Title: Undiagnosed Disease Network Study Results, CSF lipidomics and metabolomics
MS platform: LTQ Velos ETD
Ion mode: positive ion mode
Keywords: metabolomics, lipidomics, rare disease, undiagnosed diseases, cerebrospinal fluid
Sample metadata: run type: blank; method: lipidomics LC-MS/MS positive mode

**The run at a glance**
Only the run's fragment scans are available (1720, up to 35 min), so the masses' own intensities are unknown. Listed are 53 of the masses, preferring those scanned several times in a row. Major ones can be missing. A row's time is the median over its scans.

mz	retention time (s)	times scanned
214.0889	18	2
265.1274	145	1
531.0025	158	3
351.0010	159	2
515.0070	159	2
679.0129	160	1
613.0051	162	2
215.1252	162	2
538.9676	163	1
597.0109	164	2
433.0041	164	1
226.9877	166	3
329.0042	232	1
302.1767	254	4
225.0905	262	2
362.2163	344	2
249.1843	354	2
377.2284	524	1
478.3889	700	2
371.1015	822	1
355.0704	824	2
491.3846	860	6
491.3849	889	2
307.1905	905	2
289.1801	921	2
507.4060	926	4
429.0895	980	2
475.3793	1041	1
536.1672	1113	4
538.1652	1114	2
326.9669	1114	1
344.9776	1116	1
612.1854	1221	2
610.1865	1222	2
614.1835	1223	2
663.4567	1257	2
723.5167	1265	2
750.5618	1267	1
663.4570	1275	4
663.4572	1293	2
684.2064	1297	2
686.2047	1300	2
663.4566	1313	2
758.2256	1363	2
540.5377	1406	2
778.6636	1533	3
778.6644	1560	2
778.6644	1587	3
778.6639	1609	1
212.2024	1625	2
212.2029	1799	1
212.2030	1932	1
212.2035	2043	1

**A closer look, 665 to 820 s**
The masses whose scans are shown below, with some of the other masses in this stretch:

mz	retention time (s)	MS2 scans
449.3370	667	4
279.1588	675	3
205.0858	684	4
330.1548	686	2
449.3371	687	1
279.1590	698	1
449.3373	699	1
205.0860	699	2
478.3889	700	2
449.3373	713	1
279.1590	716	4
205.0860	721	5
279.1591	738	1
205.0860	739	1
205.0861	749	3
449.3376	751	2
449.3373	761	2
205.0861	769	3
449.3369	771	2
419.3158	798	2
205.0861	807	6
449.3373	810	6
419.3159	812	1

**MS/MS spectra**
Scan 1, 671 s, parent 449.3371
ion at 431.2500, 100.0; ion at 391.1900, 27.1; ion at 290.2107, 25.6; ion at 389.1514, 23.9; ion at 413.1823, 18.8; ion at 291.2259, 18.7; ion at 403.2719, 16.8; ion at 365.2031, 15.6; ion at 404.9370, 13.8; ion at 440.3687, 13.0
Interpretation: Ion formula probably C26H45N2O4+. A better scan would help confirm this. Much of the strong signal is not assigned to this ion.

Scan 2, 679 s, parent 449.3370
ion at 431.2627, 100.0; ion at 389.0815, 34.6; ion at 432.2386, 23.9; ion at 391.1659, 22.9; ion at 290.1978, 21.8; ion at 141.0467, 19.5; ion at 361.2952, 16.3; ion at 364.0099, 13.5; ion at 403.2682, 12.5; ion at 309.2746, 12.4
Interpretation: Ion formula probably C26H45N2O4+. A better scan would help confirm this. Much of the strong signal is not assigned to this ion.

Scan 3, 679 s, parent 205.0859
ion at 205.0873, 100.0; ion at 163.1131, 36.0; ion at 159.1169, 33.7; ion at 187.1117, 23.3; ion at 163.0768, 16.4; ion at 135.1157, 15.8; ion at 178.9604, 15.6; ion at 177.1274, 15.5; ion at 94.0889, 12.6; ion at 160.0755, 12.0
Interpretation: Ion formula probably C12H13O3+. A better scan would help confirm this.

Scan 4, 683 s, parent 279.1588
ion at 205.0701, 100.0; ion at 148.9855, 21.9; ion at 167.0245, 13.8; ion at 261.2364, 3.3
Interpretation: Composition C16H23O4+; not identified further. A better scan would help confirm this. Much of the strong signal is not assigned to this ion.

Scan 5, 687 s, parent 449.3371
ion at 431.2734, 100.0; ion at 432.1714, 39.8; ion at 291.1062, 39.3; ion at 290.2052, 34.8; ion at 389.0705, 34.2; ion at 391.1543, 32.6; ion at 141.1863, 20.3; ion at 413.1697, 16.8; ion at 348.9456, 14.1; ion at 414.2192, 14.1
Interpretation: Ion formula probably C26H45N2O4+. A better scan would help confirm this. Much of the strong signal is not assigned to this ion.

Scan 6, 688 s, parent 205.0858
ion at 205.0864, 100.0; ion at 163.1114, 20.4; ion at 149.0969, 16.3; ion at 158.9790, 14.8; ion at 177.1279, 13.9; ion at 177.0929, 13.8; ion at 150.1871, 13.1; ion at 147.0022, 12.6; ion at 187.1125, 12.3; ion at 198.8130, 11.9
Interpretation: Ion formula probably C12H13O3+. A better scan would help confirm this.

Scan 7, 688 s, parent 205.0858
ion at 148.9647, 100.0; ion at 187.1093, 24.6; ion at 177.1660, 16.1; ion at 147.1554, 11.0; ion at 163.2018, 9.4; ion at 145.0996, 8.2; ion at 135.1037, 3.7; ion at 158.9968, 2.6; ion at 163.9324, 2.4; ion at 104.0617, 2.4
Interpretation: Ion formula probably C12H13O3+. A better scan would help confirm this. Much of the strong signal is not assigned to this ion.

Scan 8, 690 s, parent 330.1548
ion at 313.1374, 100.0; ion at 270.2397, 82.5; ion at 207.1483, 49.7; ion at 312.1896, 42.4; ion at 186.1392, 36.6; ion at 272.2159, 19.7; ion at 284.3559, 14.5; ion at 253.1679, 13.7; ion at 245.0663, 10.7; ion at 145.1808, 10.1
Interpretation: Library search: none. Formula: undetermined.

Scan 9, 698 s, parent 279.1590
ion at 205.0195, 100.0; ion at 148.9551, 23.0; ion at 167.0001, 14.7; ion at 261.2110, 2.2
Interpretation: Composition C16H23O4+; not identified further. A better scan would help confirm this. Much of the strong signal is not assigned to this ion.

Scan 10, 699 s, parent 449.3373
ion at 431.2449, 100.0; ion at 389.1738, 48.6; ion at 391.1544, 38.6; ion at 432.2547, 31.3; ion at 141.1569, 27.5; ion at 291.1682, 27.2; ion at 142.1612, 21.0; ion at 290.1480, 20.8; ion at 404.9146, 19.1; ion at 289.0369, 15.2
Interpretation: Ion formula probably C26H45N2O4+. A better scan would help confirm this. Much of the strong signal is not assigned to this ion.

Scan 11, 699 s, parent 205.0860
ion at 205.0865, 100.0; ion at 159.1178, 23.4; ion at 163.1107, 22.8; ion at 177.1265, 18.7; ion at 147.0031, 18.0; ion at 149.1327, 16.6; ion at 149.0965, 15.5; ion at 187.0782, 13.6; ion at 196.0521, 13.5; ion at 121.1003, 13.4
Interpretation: Ion formula probably C12H13O3+. A better scan would help confirm this.

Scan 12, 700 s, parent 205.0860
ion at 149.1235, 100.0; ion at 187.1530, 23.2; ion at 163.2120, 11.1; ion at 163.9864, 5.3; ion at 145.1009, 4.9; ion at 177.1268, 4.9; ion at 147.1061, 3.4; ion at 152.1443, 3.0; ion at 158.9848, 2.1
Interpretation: Ion formula probably C12H13O3+. A better scan would help confirm this. Much of the strong signal is not assigned to this ion.

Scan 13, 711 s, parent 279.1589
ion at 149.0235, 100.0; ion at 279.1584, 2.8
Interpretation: Likely formula C16H22O4 ([M+H]+, ion C16H23O4+). Confidence 0.79. Class: Benzene and substituted derivatives.
Chance of each structure for C16H22O4 [M+H]+:
0.26 Dibutyl phthalate, CCCCOC(=O)c1ccccc1C(=O)OCCCC
0.05 Diisobutyl phthalate, CC(C)COC(=O)c1ccccc1C(=O)OCC(C)C
0.05 Octyl hydrogen phthalate, CCCCCCCCOC(=O)c1ccccc1C(=O)O
0.64 other
Peak formulas, by exact mass:
149.0235: C8H5O3+
279.1584: C16H23O4+ (precursor)

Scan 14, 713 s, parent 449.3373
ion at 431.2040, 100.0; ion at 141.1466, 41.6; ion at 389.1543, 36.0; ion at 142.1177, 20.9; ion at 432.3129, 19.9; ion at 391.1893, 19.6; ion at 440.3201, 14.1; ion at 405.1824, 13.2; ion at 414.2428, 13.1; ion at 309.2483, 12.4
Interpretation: Ion formula probably C26H45N2O4+. A better scan would help confirm this. Much of the strong signal is not assigned to this ion.

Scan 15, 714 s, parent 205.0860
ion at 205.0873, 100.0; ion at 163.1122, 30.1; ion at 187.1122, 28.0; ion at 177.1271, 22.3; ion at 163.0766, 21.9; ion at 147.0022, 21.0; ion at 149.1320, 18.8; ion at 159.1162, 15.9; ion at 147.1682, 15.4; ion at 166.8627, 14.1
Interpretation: Ion formula probably C12H13O3+. A better scan would help confirm this.

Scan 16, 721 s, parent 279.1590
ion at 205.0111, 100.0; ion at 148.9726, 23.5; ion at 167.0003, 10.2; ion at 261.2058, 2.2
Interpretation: Ion formula probably C16H23O4+. A better scan would help confirm this. Much of the strong signal is not assigned to this ion.

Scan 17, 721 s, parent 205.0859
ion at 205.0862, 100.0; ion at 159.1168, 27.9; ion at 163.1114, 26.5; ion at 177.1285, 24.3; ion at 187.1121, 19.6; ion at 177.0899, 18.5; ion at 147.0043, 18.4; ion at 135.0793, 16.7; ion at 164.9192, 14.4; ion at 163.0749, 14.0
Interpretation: Composition C12H13O3+; not identified further. A better scan would help confirm this.

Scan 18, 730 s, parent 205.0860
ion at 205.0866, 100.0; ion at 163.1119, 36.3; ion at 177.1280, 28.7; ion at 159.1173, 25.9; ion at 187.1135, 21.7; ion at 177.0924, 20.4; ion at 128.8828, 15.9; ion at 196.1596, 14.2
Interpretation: Ion formula probably C12H13O3+. A better scan would help confirm this.

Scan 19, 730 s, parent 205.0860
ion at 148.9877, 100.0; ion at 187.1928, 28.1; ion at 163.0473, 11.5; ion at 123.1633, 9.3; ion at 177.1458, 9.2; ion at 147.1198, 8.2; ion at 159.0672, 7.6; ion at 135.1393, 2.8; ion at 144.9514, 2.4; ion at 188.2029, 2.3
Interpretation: Ion formula probably C12H13O3+. A better scan would help confirm this. Much of the strong signal is not assigned to this ion.

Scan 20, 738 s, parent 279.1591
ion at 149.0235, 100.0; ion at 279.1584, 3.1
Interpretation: Likely formula C16H22O4 ([M+H]+, ion C16H23O4+). Confidence 0.76. Class: Benzene and substituted derivatives.
Chance of each structure for C16H22O4 [M+H]+:
0.25 Octyl hydrogen phthalate, CCCCCCCCOC(=O)c1ccccc1C(=O)O
0.05 Diisobutyl phthalate, CC(C)COC(=O)c1ccccc1C(=O)OCC(C)C
0.05 Dibutyl phthalate, CCCCOC(=O)c1ccccc1C(=O)OCCCC
0.65 other
Peak formulas, by exact mass:
149.0235: C8H5O3+
279.1584: C16H23O4+ (precursor)

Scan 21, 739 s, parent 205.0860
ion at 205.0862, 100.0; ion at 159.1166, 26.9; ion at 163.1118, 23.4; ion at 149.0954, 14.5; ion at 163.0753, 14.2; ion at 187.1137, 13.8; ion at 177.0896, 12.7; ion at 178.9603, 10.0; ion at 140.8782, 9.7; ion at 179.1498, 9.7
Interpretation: Ion formula probably C12H13O3+. A better scan would help confirm this.

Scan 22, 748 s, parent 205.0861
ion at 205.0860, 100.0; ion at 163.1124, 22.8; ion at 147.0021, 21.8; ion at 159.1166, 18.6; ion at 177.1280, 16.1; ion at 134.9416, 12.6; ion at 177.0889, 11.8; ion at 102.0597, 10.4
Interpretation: Ion formula probably C12H13O3+. A better scan would help confirm this.

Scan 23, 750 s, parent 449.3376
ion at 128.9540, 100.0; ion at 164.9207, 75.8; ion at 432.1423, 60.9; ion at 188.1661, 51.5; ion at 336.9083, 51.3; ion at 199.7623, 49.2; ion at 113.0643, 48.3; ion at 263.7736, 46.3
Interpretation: Ion formula probably C26H45N2O4+. A better scan would help confirm this.

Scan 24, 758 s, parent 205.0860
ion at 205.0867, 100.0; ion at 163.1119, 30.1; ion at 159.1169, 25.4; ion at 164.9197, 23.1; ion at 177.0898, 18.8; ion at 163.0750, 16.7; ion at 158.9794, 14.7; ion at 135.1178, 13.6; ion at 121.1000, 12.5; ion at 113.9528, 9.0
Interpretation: Ion formula probably C12H13O3+. A better scan would help confirm this.

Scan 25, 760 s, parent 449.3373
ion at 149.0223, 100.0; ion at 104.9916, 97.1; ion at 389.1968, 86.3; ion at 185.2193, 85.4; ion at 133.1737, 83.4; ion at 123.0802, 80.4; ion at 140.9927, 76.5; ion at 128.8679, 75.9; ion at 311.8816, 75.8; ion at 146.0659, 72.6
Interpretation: Ion formula probably C26H45N2O4+. A better scan would help confirm this.

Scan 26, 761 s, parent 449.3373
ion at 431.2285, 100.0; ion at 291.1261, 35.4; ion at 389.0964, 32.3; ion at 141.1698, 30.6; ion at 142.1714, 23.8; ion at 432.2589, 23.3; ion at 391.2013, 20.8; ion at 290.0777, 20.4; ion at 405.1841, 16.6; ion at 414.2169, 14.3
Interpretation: Ion formula probably C26H45N2O4+. A better scan would help confirm this. Much of the strong signal is not assigned to this ion.

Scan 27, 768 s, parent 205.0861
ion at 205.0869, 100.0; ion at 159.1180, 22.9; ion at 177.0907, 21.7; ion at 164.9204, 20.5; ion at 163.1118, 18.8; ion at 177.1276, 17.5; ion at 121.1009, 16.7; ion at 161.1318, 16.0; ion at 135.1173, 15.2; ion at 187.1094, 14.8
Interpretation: Ion formula probably C12H13O3+. A better scan would help confirm this.

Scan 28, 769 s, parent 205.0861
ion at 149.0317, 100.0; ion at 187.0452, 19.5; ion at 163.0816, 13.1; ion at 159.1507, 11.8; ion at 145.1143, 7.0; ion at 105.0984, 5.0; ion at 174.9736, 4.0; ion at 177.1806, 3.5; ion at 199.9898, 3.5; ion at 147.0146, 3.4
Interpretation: Ion formula probably C12H13O3+. A better scan would help confirm this. Much of the strong signal is not assigned to this ion.

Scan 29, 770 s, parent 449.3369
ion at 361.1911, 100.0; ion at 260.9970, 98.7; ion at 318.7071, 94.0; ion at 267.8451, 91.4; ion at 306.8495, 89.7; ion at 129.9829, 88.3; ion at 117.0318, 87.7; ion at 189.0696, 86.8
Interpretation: Ion formula probably C26H45N2O4+. A better scan would help confirm this.

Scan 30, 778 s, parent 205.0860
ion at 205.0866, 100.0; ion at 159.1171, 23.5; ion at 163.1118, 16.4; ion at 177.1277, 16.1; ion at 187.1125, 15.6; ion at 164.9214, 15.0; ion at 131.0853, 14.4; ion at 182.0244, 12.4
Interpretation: Ion formula probably C12H13O3+. A better scan would help confirm this.

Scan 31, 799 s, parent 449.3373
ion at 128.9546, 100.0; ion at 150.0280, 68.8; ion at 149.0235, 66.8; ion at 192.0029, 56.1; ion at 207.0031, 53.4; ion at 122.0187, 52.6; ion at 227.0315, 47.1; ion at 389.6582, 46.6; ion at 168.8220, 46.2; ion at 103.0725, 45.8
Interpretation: Composition C26H45N2O4+; not identified further. A better scan would help confirm this.

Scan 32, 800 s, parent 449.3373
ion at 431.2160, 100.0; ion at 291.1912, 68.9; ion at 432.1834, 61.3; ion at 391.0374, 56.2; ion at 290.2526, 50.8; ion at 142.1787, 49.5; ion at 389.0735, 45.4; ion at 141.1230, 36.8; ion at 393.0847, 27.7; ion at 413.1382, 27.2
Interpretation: Composition C26H45N2O4+; not identified further. A better scan would help confirm this. Much of the strong signal is not assigned to this ion.

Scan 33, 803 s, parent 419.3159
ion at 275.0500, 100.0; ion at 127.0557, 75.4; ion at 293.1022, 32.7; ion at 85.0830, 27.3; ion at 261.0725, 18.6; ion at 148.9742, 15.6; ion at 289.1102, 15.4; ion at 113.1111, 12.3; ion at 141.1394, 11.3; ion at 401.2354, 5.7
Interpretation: Ion formula probably C26H43O4+. A better scan would help confirm this. Much of the strong signal is not assigned to this ion.

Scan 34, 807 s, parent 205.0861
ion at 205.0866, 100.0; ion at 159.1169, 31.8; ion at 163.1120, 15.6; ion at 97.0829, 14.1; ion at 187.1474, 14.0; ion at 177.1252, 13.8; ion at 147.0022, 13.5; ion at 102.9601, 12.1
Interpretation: Composition C12H13O3+; not identified further. A better scan would help confirm this.

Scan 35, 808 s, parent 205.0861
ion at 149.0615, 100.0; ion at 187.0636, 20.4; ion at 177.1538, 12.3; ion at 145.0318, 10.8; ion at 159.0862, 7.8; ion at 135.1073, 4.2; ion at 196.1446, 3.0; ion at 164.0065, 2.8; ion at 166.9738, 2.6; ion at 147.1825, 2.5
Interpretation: Ion formula probably C12H13O3+. A better scan would help confirm this. Confidence 0.77.
Peak formulas, by exact mass:
149.0615: C9H9O2+

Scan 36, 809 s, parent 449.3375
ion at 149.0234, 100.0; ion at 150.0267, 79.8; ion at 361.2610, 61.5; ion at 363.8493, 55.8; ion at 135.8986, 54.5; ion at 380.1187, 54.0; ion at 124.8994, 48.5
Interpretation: Ion formula probably C26H45N2O4+. A better scan would help confirm this.

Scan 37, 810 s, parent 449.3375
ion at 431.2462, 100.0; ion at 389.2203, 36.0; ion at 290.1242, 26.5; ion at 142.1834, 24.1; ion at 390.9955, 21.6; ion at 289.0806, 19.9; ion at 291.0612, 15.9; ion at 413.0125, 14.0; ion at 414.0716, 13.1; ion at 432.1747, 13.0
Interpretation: Ion formula probably C26H45N2O4+. A better scan would help confirm this. Much of the strong signal is not assigned to this ion.

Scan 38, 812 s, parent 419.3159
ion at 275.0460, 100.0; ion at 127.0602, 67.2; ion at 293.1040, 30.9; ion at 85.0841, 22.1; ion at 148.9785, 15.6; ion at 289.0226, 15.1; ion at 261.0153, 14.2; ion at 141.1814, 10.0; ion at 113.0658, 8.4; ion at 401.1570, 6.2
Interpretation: Composition C26H43O4+; not identified further. A better scan would help confirm this. Much of the strong signal is not assigned to this ion.

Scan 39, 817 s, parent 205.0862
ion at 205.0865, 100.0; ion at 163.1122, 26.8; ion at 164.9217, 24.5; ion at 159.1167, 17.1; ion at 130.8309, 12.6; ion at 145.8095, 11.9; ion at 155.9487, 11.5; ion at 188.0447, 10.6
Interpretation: Composition C12H13O3+; not identified further. A better scan would help confirm this.

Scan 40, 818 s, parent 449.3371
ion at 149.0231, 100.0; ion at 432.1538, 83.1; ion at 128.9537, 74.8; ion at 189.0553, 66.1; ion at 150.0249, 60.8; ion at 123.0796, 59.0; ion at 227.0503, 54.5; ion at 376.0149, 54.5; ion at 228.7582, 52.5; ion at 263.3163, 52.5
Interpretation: Ion formula probably C26H45N2O4+. A better scan would help confirm this.

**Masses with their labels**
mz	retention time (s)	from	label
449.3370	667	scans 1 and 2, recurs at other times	tentatively C26H45N2O4+ (the spectrum may be mixed) (perhaps background, or a peak's tail)
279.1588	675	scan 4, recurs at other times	probably C16H23O4+ (the spectrum may be mixed) (perhaps background, or a peak's tail)
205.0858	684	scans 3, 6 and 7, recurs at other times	tentatively C12H13O3+ (perhaps background, or a peak's tail)
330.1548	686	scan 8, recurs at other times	unknown (perhaps background, or a peak's tail)
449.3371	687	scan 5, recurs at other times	tentatively C26H45N2O4+ (the spectrum may be mixed) (perhaps background, or a peak's tail)
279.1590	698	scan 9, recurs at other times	probably C16H23O4+ (the spectrum may be mixed) (perhaps background, or a peak's tail)
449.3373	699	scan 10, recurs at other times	tentatively C26H45N2O4+ (the spectrum may be mixed) (perhaps background, or a peak's tail)
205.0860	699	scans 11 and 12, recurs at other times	tentatively C12H13O3+ (perhaps background, or a peak's tail)
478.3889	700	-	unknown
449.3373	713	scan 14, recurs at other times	tentatively C26H45N2O4+ (the spectrum may be mixed) (perhaps background, or a peak's tail)
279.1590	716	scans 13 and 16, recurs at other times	probably C16H22O4 [M+H]+ (perhaps background, or a peak's tail)
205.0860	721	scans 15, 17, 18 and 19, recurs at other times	tentatively C12H13O3+ (perhaps background, or a peak's tail)
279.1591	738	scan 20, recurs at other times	probably C16H22O4 [M+H]+ (perhaps background, or a peak's tail)
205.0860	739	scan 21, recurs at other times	tentatively C12H13O3+ (perhaps background, or a peak's tail)
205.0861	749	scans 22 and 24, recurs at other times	tentatively C12H13O3+ (perhaps background, or a peak's tail)
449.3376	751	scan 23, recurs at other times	tentatively C26H45N2O4+ (perhaps background, or a peak's tail)
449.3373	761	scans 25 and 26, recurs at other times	tentatively C26H45N2O4+ (perhaps background, or a peak's tail)
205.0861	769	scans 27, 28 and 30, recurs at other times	tentatively C12H13O3+ (perhaps background, or a peak's tail)
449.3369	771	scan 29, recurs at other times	tentatively C26H45N2O4+ (perhaps background, or a peak's tail)
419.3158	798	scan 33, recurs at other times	tentatively C26H43O4+ (the spectrum may be mixed) (perhaps background, or a peak's tail)
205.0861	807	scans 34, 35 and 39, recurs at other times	probably C12H13O3+ (perhaps background, or a peak's tail)
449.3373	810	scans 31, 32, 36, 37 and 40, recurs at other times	probably C26H45N2O4+ (perhaps background, or a peak's tail)
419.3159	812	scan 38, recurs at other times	probably C26H43O4+ (the spectrum may be mixed) (perhaps background, or a peak's tail)